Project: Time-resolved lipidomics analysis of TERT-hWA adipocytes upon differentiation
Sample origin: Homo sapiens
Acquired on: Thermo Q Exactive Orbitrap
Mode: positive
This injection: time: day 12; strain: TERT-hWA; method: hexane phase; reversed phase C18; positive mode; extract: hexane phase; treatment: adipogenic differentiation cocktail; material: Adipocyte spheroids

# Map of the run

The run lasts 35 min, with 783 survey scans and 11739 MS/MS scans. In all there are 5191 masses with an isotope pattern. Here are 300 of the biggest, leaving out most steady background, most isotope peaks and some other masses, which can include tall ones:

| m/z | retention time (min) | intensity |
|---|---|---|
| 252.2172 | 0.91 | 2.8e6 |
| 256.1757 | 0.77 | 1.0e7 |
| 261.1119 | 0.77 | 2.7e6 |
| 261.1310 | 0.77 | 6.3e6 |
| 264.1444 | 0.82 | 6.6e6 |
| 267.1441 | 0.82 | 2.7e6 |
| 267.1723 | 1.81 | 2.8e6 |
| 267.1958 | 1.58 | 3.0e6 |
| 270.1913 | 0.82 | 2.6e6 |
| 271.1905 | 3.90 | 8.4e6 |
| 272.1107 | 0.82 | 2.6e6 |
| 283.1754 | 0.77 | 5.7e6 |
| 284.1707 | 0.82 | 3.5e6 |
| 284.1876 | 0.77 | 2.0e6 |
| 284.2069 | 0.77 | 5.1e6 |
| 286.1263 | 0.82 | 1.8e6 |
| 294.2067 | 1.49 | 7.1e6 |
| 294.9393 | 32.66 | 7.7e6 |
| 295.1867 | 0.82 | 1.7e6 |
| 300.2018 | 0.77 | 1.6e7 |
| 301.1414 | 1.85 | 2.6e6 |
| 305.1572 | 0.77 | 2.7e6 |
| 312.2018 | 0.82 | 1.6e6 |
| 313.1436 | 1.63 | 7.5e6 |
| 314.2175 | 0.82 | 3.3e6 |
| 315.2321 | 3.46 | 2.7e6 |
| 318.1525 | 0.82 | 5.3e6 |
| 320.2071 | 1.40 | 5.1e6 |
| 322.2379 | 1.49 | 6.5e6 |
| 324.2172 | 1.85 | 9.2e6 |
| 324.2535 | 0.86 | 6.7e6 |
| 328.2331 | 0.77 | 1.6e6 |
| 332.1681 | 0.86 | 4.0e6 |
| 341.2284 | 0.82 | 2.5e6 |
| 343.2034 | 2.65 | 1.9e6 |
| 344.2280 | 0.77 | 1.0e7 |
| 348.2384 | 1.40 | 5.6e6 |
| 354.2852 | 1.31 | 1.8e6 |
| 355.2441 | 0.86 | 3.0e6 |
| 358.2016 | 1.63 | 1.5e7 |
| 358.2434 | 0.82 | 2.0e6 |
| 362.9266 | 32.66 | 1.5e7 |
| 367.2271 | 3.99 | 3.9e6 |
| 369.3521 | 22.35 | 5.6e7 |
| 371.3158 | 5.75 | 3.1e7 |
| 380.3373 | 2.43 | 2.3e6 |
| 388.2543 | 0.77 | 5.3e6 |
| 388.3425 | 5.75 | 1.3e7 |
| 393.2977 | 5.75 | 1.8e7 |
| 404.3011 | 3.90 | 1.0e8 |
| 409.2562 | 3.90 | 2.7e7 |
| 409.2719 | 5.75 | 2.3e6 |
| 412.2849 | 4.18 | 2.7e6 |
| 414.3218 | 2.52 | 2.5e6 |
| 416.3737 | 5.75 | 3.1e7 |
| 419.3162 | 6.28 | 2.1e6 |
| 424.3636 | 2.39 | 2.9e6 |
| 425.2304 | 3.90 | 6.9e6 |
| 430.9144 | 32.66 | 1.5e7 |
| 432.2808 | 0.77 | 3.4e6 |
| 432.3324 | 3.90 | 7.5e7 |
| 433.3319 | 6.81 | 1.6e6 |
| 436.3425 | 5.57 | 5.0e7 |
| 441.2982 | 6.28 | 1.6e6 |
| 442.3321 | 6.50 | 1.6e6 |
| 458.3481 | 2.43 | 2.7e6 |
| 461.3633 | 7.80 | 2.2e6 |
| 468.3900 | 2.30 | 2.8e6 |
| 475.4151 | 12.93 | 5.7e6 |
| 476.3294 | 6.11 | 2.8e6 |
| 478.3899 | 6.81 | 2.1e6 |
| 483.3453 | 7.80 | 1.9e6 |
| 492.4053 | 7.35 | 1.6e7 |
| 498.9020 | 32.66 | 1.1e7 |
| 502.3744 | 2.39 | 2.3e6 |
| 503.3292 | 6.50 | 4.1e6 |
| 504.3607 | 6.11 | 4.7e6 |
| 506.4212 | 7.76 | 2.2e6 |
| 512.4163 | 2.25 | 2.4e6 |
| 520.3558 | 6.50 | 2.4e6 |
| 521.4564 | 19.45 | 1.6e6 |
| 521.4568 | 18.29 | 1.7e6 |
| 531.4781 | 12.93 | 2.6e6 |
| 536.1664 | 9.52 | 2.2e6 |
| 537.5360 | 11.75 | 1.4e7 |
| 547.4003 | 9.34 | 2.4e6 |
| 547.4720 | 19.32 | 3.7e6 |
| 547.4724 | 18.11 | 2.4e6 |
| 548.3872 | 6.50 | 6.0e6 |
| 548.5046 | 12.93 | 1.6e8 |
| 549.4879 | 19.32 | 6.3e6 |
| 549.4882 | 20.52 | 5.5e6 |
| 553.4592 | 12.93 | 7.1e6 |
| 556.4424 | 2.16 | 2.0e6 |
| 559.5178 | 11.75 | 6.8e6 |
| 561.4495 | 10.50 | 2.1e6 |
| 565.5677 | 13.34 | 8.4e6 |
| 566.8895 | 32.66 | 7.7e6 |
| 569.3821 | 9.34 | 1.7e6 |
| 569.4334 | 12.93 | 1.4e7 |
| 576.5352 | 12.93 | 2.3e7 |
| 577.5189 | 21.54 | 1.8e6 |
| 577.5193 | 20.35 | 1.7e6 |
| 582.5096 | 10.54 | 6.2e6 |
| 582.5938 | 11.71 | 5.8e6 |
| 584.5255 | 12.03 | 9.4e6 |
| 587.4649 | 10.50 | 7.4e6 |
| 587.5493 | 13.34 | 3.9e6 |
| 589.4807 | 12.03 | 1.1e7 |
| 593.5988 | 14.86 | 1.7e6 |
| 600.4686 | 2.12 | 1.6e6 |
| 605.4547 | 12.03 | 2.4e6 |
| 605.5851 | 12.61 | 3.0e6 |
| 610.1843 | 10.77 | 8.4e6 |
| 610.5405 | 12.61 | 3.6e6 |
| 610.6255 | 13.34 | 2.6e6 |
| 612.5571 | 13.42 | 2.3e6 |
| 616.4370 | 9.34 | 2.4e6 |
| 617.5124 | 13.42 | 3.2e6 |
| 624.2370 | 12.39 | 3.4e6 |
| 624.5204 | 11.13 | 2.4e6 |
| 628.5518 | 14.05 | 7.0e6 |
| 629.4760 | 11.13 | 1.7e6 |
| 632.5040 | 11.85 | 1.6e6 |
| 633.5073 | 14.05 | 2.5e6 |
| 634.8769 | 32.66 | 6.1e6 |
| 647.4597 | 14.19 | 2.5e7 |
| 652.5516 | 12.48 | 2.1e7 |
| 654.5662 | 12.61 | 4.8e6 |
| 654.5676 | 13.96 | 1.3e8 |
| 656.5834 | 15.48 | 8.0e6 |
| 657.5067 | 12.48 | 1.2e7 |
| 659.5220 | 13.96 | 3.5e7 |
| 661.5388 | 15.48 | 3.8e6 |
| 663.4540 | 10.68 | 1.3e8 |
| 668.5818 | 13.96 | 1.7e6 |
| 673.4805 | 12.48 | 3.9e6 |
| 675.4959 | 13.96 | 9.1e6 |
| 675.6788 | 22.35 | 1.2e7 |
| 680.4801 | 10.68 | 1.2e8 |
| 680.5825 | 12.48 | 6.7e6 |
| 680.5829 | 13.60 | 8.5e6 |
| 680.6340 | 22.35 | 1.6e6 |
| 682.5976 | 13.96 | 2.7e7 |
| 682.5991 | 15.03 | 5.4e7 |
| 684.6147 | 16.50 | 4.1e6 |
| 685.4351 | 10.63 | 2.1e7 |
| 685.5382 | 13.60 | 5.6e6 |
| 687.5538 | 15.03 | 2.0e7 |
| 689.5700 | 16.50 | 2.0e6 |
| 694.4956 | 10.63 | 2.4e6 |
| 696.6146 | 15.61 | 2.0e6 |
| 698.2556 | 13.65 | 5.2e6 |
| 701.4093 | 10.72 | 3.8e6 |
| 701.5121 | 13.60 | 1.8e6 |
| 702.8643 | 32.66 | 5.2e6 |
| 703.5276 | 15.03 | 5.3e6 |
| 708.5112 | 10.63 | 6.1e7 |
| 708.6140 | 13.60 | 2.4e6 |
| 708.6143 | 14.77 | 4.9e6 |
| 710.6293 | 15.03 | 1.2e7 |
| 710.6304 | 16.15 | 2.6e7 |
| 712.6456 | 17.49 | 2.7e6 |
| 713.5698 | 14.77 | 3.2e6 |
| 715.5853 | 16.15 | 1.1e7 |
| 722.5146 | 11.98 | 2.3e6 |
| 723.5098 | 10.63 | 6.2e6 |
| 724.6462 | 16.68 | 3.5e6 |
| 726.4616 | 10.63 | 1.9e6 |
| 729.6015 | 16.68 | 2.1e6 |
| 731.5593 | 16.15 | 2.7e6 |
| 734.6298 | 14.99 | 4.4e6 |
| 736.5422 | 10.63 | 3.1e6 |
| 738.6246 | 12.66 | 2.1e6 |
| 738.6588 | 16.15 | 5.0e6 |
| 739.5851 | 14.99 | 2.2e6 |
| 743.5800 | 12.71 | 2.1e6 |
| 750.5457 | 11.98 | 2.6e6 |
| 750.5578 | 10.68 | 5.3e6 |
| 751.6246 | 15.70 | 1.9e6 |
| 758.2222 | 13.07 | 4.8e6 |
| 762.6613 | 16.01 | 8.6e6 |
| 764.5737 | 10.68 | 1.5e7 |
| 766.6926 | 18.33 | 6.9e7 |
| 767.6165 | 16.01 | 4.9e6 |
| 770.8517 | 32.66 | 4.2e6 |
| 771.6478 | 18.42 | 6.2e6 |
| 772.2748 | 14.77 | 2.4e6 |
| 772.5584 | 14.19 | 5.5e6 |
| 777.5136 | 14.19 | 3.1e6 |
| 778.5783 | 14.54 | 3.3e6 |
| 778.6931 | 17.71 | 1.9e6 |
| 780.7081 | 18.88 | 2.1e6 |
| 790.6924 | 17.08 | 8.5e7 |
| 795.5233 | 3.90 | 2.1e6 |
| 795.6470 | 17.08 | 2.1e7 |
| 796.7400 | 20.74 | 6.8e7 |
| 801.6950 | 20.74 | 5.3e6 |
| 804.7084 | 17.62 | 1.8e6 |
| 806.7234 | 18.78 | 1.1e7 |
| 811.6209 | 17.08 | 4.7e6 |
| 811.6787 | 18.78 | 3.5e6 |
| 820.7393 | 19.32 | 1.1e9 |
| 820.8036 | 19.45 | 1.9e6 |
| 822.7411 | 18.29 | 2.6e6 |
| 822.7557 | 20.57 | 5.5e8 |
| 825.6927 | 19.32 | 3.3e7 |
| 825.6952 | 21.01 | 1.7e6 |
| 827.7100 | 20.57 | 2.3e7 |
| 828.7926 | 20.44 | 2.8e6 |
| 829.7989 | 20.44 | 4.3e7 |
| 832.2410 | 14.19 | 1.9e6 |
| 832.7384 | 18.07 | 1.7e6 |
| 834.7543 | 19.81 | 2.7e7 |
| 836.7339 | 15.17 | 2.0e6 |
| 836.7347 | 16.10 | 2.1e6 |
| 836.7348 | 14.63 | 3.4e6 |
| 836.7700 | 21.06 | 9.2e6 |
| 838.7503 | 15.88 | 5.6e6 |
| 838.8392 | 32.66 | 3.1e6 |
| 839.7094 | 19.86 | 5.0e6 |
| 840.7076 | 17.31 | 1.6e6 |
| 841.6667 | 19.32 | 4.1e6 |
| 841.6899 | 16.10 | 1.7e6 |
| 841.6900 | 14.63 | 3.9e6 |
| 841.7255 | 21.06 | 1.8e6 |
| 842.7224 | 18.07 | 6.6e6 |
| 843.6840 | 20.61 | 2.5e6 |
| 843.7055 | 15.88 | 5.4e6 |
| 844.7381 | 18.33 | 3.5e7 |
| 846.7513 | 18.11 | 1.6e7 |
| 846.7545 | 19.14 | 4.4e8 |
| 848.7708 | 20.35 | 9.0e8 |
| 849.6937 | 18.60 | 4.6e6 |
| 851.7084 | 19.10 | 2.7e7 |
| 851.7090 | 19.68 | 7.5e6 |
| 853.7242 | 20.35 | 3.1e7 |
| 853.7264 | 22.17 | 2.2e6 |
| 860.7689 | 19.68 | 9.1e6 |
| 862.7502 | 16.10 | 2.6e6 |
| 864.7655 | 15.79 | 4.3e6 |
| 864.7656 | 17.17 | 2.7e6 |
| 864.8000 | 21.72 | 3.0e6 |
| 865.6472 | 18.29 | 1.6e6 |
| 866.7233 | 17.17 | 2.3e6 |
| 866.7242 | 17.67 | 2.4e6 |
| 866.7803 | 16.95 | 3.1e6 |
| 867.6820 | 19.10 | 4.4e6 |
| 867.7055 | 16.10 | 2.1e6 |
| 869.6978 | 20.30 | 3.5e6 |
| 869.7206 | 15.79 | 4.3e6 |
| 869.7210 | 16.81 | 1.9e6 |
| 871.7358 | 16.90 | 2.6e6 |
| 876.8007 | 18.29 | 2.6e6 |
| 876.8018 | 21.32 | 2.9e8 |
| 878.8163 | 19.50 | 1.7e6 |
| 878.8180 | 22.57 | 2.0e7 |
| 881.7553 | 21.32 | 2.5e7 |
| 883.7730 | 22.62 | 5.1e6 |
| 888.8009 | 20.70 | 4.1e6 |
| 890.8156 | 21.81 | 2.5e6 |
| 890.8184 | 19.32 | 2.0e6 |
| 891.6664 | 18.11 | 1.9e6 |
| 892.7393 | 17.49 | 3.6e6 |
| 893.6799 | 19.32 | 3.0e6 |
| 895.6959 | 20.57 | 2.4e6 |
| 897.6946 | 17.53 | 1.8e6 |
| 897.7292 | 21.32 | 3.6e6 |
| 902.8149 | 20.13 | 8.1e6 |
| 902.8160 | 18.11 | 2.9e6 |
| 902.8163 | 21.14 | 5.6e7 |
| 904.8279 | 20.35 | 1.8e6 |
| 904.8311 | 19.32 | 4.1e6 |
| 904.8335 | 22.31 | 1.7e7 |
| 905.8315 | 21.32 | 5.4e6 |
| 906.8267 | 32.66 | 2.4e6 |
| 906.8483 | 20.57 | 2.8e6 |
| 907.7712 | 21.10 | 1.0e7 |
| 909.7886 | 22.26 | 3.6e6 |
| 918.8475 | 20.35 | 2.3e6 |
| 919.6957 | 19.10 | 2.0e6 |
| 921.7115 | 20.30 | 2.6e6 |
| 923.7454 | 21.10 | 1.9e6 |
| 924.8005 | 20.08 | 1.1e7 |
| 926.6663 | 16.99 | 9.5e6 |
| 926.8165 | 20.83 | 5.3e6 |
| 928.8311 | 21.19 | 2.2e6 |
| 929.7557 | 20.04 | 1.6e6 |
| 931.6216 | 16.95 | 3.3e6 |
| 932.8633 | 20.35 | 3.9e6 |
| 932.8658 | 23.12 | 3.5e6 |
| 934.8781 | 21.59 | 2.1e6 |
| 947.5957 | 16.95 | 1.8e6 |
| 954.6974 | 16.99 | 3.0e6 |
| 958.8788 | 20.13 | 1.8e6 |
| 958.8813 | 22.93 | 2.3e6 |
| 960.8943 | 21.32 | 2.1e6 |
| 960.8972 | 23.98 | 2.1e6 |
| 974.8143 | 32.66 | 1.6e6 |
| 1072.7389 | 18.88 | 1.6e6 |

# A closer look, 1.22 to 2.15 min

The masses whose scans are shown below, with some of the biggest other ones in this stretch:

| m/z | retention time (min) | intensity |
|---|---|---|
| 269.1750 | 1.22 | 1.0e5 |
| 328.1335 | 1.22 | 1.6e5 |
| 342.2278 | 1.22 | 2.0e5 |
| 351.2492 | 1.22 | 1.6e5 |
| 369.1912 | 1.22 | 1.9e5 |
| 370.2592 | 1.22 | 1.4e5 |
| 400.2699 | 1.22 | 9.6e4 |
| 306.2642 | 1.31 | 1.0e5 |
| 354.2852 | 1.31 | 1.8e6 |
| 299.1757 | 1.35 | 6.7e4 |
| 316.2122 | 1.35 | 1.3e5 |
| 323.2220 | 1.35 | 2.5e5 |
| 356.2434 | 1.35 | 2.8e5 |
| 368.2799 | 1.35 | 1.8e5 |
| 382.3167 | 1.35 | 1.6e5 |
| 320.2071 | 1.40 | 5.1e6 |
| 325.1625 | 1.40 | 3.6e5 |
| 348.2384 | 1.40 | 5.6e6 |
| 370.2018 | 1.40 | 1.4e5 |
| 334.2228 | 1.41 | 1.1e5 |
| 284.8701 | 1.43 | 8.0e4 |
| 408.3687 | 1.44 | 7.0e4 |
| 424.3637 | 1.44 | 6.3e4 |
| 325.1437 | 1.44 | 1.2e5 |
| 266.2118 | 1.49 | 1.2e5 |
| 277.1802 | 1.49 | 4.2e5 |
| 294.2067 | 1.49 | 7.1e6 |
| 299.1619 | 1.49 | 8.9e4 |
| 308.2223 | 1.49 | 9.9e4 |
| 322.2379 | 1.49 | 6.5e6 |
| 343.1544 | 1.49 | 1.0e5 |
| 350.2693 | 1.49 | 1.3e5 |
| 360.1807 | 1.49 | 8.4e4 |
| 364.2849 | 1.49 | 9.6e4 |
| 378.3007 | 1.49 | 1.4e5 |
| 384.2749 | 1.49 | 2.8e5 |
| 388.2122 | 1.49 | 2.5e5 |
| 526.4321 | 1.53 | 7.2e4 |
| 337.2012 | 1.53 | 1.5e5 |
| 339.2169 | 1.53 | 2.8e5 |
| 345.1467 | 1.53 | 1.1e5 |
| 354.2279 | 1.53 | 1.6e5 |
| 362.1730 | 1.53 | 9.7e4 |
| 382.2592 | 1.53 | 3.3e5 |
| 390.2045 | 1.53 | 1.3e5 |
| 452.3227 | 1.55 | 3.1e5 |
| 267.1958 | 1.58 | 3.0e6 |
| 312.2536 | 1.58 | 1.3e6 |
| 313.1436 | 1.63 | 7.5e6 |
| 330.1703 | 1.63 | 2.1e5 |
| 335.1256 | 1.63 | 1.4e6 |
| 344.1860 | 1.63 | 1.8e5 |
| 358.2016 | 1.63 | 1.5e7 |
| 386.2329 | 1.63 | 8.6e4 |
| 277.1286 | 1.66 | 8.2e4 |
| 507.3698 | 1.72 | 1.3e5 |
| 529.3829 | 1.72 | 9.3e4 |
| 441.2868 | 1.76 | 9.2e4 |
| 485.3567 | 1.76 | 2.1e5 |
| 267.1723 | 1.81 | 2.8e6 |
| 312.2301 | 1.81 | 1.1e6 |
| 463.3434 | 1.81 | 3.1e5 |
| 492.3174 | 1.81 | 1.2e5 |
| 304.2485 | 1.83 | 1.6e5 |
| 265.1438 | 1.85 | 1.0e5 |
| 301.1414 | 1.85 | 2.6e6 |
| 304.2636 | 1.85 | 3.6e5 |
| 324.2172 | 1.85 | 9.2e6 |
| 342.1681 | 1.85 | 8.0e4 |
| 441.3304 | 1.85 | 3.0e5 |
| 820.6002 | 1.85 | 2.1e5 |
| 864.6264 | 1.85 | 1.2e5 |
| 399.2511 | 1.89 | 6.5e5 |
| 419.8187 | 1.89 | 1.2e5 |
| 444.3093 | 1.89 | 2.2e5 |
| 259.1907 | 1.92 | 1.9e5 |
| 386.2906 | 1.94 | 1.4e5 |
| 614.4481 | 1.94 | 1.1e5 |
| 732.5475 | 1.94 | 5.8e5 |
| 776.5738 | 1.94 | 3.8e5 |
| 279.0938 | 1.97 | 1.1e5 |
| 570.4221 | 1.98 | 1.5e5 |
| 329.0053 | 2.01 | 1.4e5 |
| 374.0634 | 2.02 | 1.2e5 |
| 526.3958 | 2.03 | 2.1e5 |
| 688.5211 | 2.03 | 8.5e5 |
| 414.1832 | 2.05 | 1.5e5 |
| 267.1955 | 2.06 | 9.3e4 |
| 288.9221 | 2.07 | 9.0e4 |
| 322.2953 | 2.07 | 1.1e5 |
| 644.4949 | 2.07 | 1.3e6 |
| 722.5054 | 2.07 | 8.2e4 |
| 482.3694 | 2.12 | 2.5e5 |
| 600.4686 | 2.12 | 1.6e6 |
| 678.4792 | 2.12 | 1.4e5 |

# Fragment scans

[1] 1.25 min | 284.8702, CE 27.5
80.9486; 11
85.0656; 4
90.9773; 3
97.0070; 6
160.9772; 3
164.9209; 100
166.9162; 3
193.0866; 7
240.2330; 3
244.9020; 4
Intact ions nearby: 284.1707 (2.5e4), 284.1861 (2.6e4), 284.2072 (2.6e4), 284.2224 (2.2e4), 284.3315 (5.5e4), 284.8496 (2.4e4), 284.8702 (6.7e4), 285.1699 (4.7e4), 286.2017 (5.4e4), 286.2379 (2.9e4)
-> Likely inorganic or metal-containing ion. Estimated probability 0.80. The spectrum may be mixed.

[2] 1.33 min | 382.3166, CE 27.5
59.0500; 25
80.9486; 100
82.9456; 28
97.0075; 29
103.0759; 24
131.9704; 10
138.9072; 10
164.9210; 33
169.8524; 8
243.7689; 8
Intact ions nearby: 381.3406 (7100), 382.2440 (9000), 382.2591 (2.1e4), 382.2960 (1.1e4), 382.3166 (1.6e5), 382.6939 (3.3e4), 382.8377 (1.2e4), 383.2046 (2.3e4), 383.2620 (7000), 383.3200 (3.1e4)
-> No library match. No formula scored well. Small ions: 103.0759 C5H11O2+, 59.0500 C3H7O+.

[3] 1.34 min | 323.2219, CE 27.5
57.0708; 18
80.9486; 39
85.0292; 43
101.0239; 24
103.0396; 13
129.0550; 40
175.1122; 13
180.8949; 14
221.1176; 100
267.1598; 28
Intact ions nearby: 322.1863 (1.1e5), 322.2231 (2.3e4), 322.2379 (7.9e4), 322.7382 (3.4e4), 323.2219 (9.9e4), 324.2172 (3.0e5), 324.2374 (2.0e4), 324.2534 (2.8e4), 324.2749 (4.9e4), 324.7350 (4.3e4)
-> Ion C19H31O4+, likely [M+H]+ of C19H30O4; structure open. Estimated probability 0.75. The spectrum may be mixed.
Fragment ions: 57.0708 = C4H9+; 85.0292 = C4H5O2+; 101.0239 = C4H5O3+; 103.0396 = C4H7O3+; 129.0550 = C6H9O3+ loss of C13H22O; 175.1122 = C12H15O+ loss of C7H16O3; 221.1176 = C13H17O3+ loss of C6H14O; 267.1598 = C15H23O4+ loss of C4H8

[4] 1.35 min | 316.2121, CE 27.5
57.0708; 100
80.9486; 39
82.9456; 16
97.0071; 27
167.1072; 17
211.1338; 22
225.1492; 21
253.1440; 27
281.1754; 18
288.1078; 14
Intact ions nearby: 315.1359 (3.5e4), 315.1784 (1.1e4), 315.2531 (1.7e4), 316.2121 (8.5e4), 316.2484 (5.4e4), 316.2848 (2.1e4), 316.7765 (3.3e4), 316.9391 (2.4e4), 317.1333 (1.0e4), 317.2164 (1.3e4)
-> Ion C16H30NO5+, likely [M+NH4]+ of C16H26O5; structure open. Estimated probability 0.89. The spectrum may be mixed.
Fragment ions: 57.0708 = C4H9+; 167.1072 = C10H15O2+ loss of C6H15NO3; 211.1338 = C12H19O3+ loss of C4H11NO2; 225.1492 = C13H21O3+ loss of C3H9NO2; 253.1440 = C14H21O4+; 281.1754 = C16H25O4+ loss of H2O + NH3

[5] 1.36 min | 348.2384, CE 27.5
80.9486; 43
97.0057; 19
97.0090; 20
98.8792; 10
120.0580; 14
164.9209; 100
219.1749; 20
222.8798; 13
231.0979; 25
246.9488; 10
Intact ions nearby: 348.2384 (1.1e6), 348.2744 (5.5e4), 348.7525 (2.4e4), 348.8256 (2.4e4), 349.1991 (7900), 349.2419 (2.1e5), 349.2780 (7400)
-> Tentative composition C17H34NO6+. This spectrum alone may not be enough to confirm it. Some main peaks are unassigned, so the spectrum may be mixed.

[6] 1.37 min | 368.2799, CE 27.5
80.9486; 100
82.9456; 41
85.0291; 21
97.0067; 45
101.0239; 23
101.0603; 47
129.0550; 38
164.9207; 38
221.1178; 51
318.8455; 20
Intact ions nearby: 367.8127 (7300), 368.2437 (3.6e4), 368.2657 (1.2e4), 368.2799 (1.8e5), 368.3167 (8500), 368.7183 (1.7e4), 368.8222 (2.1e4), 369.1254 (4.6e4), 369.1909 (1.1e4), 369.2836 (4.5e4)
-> Tentative composition C21H38NO4+. Another ion of the same compound would help confirm this. Some main peaks are unassigned, so the spectrum may be mixed.

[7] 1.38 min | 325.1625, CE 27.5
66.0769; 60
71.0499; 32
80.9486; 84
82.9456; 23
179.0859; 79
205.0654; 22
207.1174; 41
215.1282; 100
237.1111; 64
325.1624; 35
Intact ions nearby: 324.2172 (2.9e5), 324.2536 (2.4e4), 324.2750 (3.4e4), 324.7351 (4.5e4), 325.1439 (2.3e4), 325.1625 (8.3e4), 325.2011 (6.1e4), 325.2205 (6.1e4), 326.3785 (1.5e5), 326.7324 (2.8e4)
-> Likely Tributyrin (C4:0), CCCC(=O)OCC(COC(=O)CCC)OC(=O)CCC (C15H26O6, [M+Na]+). Some main peaks are unassigned, so the spectrum may be mixed. The spectrum may be mixed.

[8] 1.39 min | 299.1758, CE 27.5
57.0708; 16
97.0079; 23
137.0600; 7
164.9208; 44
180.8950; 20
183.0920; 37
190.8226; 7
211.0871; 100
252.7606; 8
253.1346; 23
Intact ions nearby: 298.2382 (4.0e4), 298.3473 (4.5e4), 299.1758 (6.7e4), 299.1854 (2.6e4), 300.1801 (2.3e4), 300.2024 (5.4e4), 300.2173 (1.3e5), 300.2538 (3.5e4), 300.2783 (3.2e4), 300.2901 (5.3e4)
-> Tentative composition C18H23N2O2+. Estimated probability 0.50. The spectrum may be mixed.
Fragment ions: 57.0708 = C4H9+; 137.0600 = C8H9O2+ loss of C10H14N2; 183.0920 = C12H11N2+ loss of C6H12O2; 211.0871 = C13H11N2O+ loss of C5H12O; 253.1346 = C16H17N2O+ loss of C2H6O

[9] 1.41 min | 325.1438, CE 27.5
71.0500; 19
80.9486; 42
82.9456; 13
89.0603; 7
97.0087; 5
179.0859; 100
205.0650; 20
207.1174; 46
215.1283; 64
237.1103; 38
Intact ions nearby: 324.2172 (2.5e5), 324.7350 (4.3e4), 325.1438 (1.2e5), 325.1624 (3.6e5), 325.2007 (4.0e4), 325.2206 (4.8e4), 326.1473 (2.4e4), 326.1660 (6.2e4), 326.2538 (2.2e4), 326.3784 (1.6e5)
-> Ion C20H21O4+, likely [M+H]+ of C20H20O4; structure open. Estimated probability 0.84. The spectrum may be mixed.
Fragment ions: 71.0500 = C4H7O+; 179.0859 = C14H11+ loss of C6H10O4; 205.0650 = C15H9O+ loss of C5H12O3; 207.1174 = C16H15+ loss of C4H6O4

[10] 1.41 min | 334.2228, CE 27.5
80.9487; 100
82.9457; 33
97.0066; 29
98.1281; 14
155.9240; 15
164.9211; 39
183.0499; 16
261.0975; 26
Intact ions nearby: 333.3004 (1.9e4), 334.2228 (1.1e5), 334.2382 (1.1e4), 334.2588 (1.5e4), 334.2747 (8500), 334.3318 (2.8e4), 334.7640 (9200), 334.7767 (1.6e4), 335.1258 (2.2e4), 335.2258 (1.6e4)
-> Composition C16H32NO6+; not identified further. Another ion of the same compound would help confirm this. Some main peaks are unassigned, so the spectrum may be mixed.

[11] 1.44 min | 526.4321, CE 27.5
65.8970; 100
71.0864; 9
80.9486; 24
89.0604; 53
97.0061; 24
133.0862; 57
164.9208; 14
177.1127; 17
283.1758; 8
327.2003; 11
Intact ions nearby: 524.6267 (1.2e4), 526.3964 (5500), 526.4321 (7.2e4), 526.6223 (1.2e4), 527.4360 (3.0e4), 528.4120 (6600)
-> Composition C27H60NO8+; not identified further. This scan alone may not settle the call. Some main peaks are unassigned, so the spectrum may be mixed.

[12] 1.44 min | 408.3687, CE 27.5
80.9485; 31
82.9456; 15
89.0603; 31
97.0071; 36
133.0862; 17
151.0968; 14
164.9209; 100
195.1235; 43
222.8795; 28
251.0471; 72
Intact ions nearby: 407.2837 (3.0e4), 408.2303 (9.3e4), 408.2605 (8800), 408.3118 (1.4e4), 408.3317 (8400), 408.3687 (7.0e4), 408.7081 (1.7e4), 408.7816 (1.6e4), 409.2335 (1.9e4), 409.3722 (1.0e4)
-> Tentative composition C22H50NO5+. This spectrum alone may not be enough to confirm it. Some main peaks are unassigned, so the spectrum may be mixed. The spectrum may be mixed.

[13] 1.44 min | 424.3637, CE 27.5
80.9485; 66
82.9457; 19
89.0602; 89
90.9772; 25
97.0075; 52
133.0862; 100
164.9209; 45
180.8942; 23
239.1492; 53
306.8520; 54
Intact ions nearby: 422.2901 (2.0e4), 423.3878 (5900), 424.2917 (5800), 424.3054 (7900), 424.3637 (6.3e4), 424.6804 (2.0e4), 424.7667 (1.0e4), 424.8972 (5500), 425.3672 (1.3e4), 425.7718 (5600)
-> [M+NH4]+ of C22H46O6; probably Laureth-5, CCCCCCCCCCCCOCCOCCOCCOCCOCCO or a near isomer. Some main peaks are unassigned, so the spectrum may be mixed.

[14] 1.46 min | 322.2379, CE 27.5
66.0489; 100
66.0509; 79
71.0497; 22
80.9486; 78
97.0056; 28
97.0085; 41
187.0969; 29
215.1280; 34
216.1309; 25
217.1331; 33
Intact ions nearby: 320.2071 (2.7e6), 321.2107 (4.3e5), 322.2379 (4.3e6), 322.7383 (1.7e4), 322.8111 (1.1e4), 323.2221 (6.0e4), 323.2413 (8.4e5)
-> Tentative composition C19H32NO3+. Some main peaks are unassigned, so the spectrum may be mixed.

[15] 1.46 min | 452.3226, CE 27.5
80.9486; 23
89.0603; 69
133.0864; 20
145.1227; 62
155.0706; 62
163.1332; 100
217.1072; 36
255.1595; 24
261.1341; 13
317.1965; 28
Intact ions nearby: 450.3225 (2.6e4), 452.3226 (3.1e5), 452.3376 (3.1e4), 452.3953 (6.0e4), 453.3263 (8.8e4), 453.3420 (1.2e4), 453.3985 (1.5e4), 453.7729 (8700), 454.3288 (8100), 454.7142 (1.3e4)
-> Likely Bis[2-(2-butoxyethoxy)ethyl] hexandioate, CCCCOCCOCCOC(=O)CCCCC(=O)OCCOCCOCCCC (C22H42O8, [M+NH4]+). Estimated probability 0.71.
Chance of each structure for C22H42O8 [M+NH4]+: Bis[2-(2-butoxyethoxy)ethyl] hexandioate, CCCCOCCOCCOC(=O)CCCCC(=O)OCCOCCOCCCC 0.71; something else 0.29
Fragment ions: 89.0603 = C4H9O2+; 133.0864 = C6H13O3+; 145.1227 = C8H17O2+ (piece *CCOCCOCCCC); 155.0706 = C8H11O3+; 163.1332 = C8H19O3+ (piece *OCCOCCOCCCC); 217.1072 = C10H17O5+

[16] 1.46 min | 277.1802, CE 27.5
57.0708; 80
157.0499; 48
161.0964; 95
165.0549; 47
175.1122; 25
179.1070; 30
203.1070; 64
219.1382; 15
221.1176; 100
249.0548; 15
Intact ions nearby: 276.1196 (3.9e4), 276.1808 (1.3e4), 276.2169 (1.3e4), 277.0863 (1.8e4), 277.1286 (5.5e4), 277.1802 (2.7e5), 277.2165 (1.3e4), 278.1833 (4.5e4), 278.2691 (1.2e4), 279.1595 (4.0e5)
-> Composition C17H25O3+; not identified further. Estimated probability 1.00.
Fragment ions: 57.0708 = C4H9+; 161.0964 = C11H13O+ loss of C6H12O2; 165.0549 = C9H9O3+ loss of C8H16; 175.1122 = C12H15O+ loss of C5H10O2; 179.1070 = C11H15O2+ loss of C6H10O; 203.1070 = C13H15O2+ loss of C4H10O; 219.1382 = C14H19O2+ loss of C3H6O; 221.1176 = C13H17O3+ loss of C4H8

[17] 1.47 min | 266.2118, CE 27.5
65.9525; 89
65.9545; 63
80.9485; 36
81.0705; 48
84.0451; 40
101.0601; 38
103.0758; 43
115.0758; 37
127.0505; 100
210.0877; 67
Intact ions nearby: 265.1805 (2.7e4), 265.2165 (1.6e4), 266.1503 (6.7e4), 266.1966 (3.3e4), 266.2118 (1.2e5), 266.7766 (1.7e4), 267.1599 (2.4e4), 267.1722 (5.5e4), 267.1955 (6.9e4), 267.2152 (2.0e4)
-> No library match. No formula scored well. Small ions: 115.0758 C6H11O2+, 103.0758 C5H11O2+, 101.0601 C5H9O2+, 84.0451 C4H6NO+, 81.0705 C6H9+. Commonly read as 84.0451 (glutamate or glutamine fragment), though other structures fit. The spectrum may be mixed.

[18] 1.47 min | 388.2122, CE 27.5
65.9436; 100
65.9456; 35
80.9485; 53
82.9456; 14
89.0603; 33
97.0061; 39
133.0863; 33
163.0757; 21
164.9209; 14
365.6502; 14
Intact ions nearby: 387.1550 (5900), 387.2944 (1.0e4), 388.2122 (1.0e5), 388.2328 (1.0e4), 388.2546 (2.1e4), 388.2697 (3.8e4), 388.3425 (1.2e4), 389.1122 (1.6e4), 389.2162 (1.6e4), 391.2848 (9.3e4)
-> Tentative composition C22H30NO5+. This spectrum alone may not be enough to confirm it. Some main peaks are unassigned, so the spectrum may be mixed.

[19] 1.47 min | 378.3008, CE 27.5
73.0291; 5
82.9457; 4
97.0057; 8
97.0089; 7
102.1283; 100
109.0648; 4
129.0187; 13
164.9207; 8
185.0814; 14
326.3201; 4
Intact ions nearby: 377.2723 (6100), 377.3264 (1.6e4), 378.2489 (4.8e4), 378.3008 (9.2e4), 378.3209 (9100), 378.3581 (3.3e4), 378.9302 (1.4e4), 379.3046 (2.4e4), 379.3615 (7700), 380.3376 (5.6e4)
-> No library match. Tentative formulas, best first: C23H40NO3+, score 0.53. The first would be C23H39NO3 as [M+H]+. Assuming C23H40NO3+: assigned ions: 102.1283 C6H16N+, 73.0291 C3H5O2+.

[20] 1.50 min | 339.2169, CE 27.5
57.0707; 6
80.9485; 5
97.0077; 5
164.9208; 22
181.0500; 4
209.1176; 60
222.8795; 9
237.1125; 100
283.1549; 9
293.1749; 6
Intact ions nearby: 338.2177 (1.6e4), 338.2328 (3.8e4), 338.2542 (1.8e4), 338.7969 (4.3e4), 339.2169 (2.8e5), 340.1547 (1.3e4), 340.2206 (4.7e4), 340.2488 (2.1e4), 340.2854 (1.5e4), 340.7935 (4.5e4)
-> Tentative composition C19H31O5+. Estimated probability 0.51.
Fragment ions: 57.0707 = C4H9+; 181.0500 = C9H9O4+ loss of C10H22O; 209.1176 = C12H17O3+ loss of C7H14O2; 237.1125 = C13H17O4+ loss of C6H14O; 283.1549 = C15H23O5+ loss of C4H8; 293.1749 = C17H25O4+ loss of C2H6O

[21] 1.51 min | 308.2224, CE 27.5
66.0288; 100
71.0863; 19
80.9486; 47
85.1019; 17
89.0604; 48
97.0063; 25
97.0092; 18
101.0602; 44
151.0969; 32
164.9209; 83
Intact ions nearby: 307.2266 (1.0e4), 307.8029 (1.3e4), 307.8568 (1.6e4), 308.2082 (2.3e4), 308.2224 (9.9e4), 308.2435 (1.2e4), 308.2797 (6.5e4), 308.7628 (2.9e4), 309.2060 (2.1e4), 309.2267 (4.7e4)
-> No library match. No formula scored well. Small ions: 101.0602 C5H9O2+, 89.0604 C4H9O2+, 85.1019 C6H13+, 71.0863 C5H11+. Commonly read as 89.0604 (polyethylene glycol unit), though other structures fit. The spectrum may be mixed.

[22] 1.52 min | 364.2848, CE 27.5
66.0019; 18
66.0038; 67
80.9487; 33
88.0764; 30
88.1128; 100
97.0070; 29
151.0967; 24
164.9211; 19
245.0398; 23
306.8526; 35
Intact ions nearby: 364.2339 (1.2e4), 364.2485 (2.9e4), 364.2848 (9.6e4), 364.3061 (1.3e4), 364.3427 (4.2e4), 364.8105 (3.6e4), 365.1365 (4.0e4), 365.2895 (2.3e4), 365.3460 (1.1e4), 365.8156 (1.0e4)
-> Composition C22H38NO3+; not identified further. Some main peaks are unassigned, so the spectrum may be mixed. The spectrum may be mixed.

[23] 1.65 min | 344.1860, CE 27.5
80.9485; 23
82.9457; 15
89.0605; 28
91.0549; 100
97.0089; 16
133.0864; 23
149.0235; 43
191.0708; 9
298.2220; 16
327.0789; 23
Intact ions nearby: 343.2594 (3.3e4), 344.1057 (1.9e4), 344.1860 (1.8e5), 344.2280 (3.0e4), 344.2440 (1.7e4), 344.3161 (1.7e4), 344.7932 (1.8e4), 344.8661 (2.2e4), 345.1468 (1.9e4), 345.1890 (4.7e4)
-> Ion C20H26NO4+, likely [M+NH4]+ of C20H22O4; structure open. Estimated probability 0.91. Class: Benzene and substituted derivatives.
Chance of each structure for C20H22O4 [M+NH4]+: 3-O-(1-phenylpropyl) 1-O-propyl benzene-1,3-dicarboxylate, CCCOC(=O)c1cccc(C(=O)OC(CC)c2ccccc2)c1 0.05; bis(1-phenylpropyl), CCC(OC(=O)C(=O)OC(CC)c1ccccc1)c1ccccc1 0.04; CCCOC(=O)c1ccccc1C(=O)OC(CC)c1ccccc1 (in silico) 0.03; something else 0.88
Fragment ions: 91.0549 = C7H7+; 149.0235 = C8H5O3+ loss of C12H21NO; 191.0708 = C11H11O3+ loss of C9H15NO

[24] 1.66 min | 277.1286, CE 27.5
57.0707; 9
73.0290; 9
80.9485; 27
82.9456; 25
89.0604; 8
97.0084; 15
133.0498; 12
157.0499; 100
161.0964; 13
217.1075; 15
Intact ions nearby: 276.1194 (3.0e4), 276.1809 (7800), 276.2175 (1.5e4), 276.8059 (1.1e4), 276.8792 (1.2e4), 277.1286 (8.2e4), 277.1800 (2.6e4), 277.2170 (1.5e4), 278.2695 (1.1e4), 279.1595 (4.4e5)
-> Likely Triethyl citrate, CCOC(=O)CC(O)(CC(=O)OCC)C(=O)OCC (C12H20O7, [M+H]+). Estimated probability 0.84.
Chance of each structure for C12H20O7 [M+H]+: Triethyl citrate, CCOC(=O)CC(O)(CC(=O)OCC)C(=O)OCC 0.84; something else 0.16
Fragment ions: 57.0707 = C4H9+; 73.0290 = C3H5O2+; 89.0604 = C4H9O2+ (piece *CC(=O)OCC); 133.0498 = C5H9O4+ loss of C7H12O3; 157.0499 = C7H9O4+ loss of C5H12O3; 161.0964 = C11H13O+; 217.1075 = C10H17O5+ loss of C2H4O2

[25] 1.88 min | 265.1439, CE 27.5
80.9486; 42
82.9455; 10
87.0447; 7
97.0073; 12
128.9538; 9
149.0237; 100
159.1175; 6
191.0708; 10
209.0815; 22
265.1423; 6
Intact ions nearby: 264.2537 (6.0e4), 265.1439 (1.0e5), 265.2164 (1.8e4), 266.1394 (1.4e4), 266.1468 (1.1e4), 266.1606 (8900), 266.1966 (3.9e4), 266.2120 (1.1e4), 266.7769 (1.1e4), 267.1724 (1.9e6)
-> Ion C15H21O4+, likely [M+H]+ of C15H20O4; structure open. Estimated probability 0.99.
Fragment ions: 87.0447 = C4H7O2+ loss of C11H14O2; 149.0237 = C8H5O3+ loss of C7H16O; 159.1175 = C12H15+ loss of C3H6O4; 191.0708 = C11H11O3+ loss of C4H10O; 209.0815 = C11H13O4+ loss of C4H8; 265.1423 = precursor

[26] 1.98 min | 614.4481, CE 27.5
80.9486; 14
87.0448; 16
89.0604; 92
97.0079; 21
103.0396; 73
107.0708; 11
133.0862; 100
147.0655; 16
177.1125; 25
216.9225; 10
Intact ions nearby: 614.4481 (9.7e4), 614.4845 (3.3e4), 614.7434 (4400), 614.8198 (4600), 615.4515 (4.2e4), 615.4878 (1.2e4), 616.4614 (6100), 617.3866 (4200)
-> Ion C30H64NO11+, likely [M+NH4]+ of C30H60O11; structure open. Estimated probability 0.96. Class: Carboxylic acids and derivatives.
Chance of each structure for C30H60O11 [M+NH4]+: CCCCCCCCCCCCOCCOCCOCCOCCOCCOCCOCCOCCOCC(=O)O 0.10; CCCCCCCCOCCOCCOCCOCCOCCOCCOCCOCCOCC(=O)OC(C)(C)C 0.08; something else 0.82
Fragment ions: 87.0448 = C4H7O2+; 89.0604 = C4H9O2+; 103.0396 = C4H7O3+; 107.0708 = C4H11O3+; 133.0862 = C6H13O3+; 147.0655 = C6H11O4+; 177.1125 = C8H17O4+

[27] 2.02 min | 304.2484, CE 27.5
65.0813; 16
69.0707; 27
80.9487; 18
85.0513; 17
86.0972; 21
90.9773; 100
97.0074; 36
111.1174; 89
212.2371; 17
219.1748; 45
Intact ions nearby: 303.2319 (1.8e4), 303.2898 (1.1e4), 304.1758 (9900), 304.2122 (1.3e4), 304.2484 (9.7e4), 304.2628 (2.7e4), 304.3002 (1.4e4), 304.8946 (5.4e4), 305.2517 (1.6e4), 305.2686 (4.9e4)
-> Composition C16H34NO4+; not identified further. This scan alone may not settle the call.

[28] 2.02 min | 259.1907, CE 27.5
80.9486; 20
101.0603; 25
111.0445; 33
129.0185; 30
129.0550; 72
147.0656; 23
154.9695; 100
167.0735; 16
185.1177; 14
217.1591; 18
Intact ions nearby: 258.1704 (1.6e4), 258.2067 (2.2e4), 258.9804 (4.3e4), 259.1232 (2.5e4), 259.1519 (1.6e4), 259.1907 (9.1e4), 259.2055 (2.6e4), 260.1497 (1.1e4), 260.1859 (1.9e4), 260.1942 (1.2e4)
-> Ion C14H27O4+, likely [M+H]+ of C14H26O4; structure open. The spectrum may be mixed.

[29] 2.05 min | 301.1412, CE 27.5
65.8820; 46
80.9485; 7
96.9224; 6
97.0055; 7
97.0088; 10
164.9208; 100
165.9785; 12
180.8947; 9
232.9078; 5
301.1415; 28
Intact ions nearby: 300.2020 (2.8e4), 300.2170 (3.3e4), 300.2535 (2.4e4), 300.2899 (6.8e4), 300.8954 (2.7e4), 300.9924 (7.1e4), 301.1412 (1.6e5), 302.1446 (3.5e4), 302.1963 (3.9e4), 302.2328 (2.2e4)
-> Composition C16H22NaO4+; not identified further. Another ion of the same compound would help confirm this. The spectrum may be mixed.

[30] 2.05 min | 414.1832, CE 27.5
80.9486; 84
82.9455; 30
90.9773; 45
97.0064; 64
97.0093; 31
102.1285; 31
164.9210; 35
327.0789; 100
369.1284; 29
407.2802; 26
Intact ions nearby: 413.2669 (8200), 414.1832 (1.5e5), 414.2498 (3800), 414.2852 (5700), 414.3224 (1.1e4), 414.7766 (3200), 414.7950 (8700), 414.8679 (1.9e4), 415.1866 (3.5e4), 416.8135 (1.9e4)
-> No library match. No formula scored well. Small ions: 102.1285 C6H16N+.

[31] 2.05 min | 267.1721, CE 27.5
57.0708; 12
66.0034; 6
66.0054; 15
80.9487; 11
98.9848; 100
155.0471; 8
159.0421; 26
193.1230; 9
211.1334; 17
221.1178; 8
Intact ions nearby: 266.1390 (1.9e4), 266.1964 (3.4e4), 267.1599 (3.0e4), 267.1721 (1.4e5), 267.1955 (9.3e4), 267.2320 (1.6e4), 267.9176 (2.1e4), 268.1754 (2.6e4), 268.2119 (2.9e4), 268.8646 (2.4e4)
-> Likely Tributyl phosphate, CCCCOP(=O)(OCCCC)OCCCC (C12H27O4P, [M+H]+). Estimated probability 0.86. Class: Organic phosphoric acids and derivatives. This scan alone may not settle the call. The spectrum may be mixed.
Chance of each structure for C12H27O4P [M+H]+: Tributyl phosphate, CCCCOP(=O)(OCCCC)OCCCC 0.86; something else 0.14
Fragment ions: 57.0708 = C4H9+ (piece *CCCC); 98.9848 = H4O4P+ loss of C12H24; 155.0471 = C4H12O4P+ loss of C8H16

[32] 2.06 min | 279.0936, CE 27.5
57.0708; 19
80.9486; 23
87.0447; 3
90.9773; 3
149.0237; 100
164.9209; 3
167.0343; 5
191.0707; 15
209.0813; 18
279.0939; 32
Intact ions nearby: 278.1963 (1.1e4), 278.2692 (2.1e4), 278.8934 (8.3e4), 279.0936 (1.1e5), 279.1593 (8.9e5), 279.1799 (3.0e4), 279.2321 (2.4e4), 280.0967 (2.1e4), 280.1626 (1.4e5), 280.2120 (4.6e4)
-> Tentative composition C18H16OP+. This spectrum alone may not be enough to confirm it. Some main peaks are unassigned, so the spectrum may be mixed. The spectrum may be mixed.

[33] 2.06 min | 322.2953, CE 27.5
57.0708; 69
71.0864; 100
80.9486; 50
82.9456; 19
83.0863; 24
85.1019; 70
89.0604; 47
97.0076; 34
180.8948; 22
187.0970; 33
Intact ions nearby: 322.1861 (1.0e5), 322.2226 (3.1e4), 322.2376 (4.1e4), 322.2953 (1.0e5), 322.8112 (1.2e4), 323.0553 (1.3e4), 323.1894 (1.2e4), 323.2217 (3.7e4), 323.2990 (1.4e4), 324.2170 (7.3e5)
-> Composition C17H40NO4+; not identified further. Another ion of the same compound would help confirm this. Estimated probability 0.90.
Fragment ions: 57.0708 = C4H9+; 71.0864 = C5H11+; 83.0863 = C6H11+; 85.1019 = C6H13+

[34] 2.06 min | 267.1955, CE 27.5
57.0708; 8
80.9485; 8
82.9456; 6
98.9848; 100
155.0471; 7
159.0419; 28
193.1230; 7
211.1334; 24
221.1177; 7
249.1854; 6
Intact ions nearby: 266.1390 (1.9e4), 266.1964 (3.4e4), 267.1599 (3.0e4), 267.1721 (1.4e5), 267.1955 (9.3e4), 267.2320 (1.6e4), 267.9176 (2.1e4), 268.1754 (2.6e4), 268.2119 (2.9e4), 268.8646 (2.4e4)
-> Tentative composition C16H27O3+. This scan alone may not settle the call. Some main peaks are unassigned, so the spectrum may be mixed. The spectrum may be mixed.

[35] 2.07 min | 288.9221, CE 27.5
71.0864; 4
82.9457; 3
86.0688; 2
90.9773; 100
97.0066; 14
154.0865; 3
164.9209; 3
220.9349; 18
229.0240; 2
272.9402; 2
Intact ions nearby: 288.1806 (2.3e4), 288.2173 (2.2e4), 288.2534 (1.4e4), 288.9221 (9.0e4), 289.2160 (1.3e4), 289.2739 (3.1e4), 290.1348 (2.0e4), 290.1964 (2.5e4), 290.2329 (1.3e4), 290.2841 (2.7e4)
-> Likely inorganic or metal-containing ion. This scan alone may not settle the call. Estimated probability 0.78.

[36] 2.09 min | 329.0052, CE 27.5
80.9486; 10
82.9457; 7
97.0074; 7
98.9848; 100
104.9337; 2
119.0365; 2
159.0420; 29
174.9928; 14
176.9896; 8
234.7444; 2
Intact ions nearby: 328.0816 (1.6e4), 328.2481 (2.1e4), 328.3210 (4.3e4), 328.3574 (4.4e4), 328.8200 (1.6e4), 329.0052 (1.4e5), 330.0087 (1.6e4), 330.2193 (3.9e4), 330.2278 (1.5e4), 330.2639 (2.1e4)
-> Tentative composition C9H19Cl3O4P+. What was isolated is the M+2 isotope of that ion.

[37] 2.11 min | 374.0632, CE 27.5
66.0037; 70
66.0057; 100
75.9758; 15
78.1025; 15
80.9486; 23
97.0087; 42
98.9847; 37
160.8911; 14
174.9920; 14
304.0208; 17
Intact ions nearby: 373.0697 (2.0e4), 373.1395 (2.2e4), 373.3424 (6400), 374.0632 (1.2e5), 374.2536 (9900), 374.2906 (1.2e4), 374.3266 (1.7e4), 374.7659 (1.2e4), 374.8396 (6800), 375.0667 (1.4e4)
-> Likely inorganic or metal-containing ion. This scan alone may not settle the call. Estimated probability 0.78.

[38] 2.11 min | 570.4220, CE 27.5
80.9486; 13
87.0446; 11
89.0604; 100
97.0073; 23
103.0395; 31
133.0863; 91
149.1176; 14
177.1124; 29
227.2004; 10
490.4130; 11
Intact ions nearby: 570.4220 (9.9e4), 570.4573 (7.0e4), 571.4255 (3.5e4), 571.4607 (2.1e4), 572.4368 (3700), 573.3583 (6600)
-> Ion C28H60NO10+, likely [M+NH4]+ of C28H56O10; structure open. Estimated probability 0.84.
Chance of each structure for C28H56O10 [M+NH4]+: CCCCCCCCCCCC(=O)OCCOCCOCCOCCOCCOCCOCCOCCO 0.06; CCCCCCCCCCCCOC(=O)COCCOCCOCCOCCOCCOCCOCCO (in silico) 0.05; something else 0.89
Fragment ions: 87.0446 = C4H7O2+; 89.0604 = C4H9O2+; 103.0395 = C4H7O3+; 133.0863 = C6H13O3+; 149.1176 = C7H17O3+; 177.1124 = C8H17O4+; 490.4130 = C27H56NO6+ loss of CH4O4

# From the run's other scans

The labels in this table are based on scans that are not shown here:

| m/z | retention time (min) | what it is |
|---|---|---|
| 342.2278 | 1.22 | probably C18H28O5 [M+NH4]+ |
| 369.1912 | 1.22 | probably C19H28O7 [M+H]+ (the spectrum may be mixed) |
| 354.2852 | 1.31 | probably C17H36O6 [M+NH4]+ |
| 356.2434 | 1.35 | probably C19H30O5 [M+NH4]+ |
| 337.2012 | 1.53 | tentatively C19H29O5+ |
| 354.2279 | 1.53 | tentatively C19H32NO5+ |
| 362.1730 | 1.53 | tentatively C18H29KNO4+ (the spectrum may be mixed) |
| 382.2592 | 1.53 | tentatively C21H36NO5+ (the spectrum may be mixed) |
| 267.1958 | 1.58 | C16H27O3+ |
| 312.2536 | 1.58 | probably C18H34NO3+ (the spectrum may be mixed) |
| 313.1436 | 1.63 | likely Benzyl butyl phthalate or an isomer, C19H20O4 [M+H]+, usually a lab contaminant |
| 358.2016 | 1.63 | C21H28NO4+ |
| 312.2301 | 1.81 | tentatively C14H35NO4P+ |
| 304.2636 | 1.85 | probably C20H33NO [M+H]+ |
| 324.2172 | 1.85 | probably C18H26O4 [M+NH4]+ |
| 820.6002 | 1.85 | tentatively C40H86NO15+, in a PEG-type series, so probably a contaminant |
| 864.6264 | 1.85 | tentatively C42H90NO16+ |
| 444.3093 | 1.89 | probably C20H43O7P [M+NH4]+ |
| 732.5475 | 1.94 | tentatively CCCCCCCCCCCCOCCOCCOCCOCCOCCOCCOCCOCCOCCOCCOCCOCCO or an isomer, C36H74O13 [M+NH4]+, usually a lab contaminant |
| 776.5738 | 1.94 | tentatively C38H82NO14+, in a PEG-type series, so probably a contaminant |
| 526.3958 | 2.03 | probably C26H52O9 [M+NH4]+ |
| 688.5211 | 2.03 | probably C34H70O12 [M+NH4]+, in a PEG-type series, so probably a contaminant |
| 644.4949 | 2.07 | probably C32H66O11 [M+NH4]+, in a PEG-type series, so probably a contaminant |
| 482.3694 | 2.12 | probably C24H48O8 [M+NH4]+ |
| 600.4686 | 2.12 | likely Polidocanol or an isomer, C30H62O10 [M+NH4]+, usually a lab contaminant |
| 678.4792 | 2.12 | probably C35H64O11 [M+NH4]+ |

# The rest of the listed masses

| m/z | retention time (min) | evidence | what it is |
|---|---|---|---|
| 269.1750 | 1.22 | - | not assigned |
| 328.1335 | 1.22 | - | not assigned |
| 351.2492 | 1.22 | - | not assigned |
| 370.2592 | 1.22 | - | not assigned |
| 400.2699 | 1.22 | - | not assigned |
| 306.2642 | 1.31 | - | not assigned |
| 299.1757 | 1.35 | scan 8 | tentatively C18H23N2O2+ (the spectrum may be mixed) |
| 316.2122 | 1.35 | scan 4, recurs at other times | probably C16H26O5 [M+NH4]+ (the spectrum may be mixed) (perhaps background, or a peak's tail) |
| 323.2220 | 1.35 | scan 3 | probably C19H30O4 [M+H]+ (the spectrum may be mixed) |
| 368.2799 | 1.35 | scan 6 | tentatively C21H38NO4+ (the spectrum may be mixed) |
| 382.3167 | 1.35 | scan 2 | not assigned |
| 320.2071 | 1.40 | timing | probably [M+NH4]+ of the molecule that gives 325.1625 (likely Tributyrin (C4:0)) |
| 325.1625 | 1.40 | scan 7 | likely Tributyrin (C4:0), C15H26O6 [M+Na]+ (the spectrum may be mixed) |
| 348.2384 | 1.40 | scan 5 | tentatively C17H34NO6+ (the spectrum may be mixed) |
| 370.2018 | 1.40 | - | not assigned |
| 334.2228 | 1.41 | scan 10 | probably C16H32NO6+ (the spectrum may be mixed) |
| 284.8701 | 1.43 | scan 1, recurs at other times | probably an inorganic or metal-containing ion (perhaps background, or a peak's tail) |
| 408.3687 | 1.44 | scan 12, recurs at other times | tentatively C22H50NO5+ (the spectrum may be mixed) (perhaps background, or a peak's tail) |
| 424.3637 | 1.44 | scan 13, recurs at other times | likely Laureth-5 or an isomer, C22H46O6 [M+NH4]+ (the spectrum may be mixed), usually a lab contaminant (perhaps background, or a peak's tail) |
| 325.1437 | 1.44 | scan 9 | probably C20H20O4 [M+H]+ (the spectrum may be mixed) |
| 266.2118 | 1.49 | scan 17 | not assigned |
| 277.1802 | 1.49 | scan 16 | C17H25O3+, which with 299.1619 and 294.2067 fits [M+H]+ of C17H24O3 |
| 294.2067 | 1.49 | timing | probably [M+NH4]+ of the molecule that gives 277.1802 (C17H24O3) |
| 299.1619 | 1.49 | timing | probably [M+Na]+ of the molecule that gives 277.1802 (C17H24O3) |
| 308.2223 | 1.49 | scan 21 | not assigned |
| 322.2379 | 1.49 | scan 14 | tentatively C19H32NO3+ (the spectrum may be mixed) |
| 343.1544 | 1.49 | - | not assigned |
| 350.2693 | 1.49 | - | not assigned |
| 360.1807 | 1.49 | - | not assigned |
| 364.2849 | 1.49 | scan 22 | probably C22H38NO3+ (the spectrum may be mixed) |
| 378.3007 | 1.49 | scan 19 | not assigned |
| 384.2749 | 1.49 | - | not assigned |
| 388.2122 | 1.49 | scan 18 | tentatively C22H30NO5+ (the spectrum may be mixed) |
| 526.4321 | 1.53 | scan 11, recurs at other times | probably C27H60NO8+ (the spectrum may be mixed) (perhaps background, or a peak's tail) |
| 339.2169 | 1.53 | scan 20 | tentatively C19H31O5+ |
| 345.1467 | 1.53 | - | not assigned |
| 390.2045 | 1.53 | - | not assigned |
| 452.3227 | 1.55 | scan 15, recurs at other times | likely Bis[2-(2-butoxyethoxy)ethyl] hexandioate, C22H42O8 [M+NH4]+, usually a lab contaminant (perhaps background, or a peak's tail) |
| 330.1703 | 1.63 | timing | probably [M+NH4]+ of the molecule that gives 313.1436 (likely Benzyl butyl phthalate or an isomer), usually a lab contaminant |
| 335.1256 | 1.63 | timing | probably [M+Na]+ of the molecule that gives 313.1436 (likely Benzyl butyl phthalate or an isomer), usually a lab contaminant |
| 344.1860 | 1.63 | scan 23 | probably C20H22O4 [M+NH4]+ |
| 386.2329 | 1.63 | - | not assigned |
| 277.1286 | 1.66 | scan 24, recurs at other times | likely Triethyl citrate, C12H20O7 [M+H]+, usually a lab contaminant (perhaps background, or a peak's tail) |
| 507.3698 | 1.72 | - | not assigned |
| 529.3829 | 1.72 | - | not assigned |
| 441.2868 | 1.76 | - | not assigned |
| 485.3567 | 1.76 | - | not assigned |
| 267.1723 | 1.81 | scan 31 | likely Tributyl phosphate, C12H27O4P [M+H]+ (the spectrum may be mixed), usually a lab contaminant |
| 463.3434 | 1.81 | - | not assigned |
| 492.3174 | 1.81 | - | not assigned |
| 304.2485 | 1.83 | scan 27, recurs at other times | probably C16H34NO4+ (perhaps background, or a peak's tail) |
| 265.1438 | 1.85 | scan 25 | probably C15H20O4 [M+H]+ |
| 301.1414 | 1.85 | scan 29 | probably C16H22NaO4+ (the spectrum may be mixed) |
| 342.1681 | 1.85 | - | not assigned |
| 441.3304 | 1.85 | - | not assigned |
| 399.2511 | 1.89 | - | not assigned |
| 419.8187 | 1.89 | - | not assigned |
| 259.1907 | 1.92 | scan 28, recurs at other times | probably C14H26O4 [M+H]+ (the spectrum may be mixed) (perhaps background, or a peak's tail) |
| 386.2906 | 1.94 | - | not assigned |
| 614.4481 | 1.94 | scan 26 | probably C30H60O11 [M+NH4]+ |
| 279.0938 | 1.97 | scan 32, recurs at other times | tentatively C18H16OP+ (the spectrum may be mixed) (perhaps background, or a peak's tail) |
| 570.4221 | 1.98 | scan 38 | probably C28H56O10 [M+NH4]+ |
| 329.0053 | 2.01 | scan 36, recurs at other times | perhaps an isotope peak of C9H19Cl3O4P+ (perhaps background, or a peak's tail) |
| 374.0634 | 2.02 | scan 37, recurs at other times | probably an inorganic or metal-containing ion (perhaps background, or a peak's tail) |
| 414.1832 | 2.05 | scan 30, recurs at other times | not assigned (perhaps background, or a peak's tail) |
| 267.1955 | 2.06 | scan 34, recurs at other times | tentatively C16H27O3+ (the spectrum may be mixed) (perhaps background, or a peak's tail) |
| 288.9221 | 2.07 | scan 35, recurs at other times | probably an inorganic or metal-containing ion (perhaps background, or a peak's tail) |
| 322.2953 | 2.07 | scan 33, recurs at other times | probably C17H40NO4+ (perhaps background, or a peak's tail) |
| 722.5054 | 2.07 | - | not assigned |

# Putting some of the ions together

- At 1.40 min, 2 masses probably come from one molecule, likely Tributyrin (C4:0) (C15H26O6): 325.1625 [M+Na]+ and 320.2071 [M+NH4]+.
- At 1.49 min, 3 masses probably come from one molecule, C17H24O3: 277.1802 [M+H]+, 299.1619 [M+Na]+ and 294.2067 [M+NH4]+.
- At 1.63 min, 3 masses probably come from one molecule, likely Benzyl butyl phthalate or an isomer (C19H20O4), usually a lab contaminant: 313.1436 [M+H]+, 335.1256 [M+Na]+ and 330.1703 [M+NH4]+.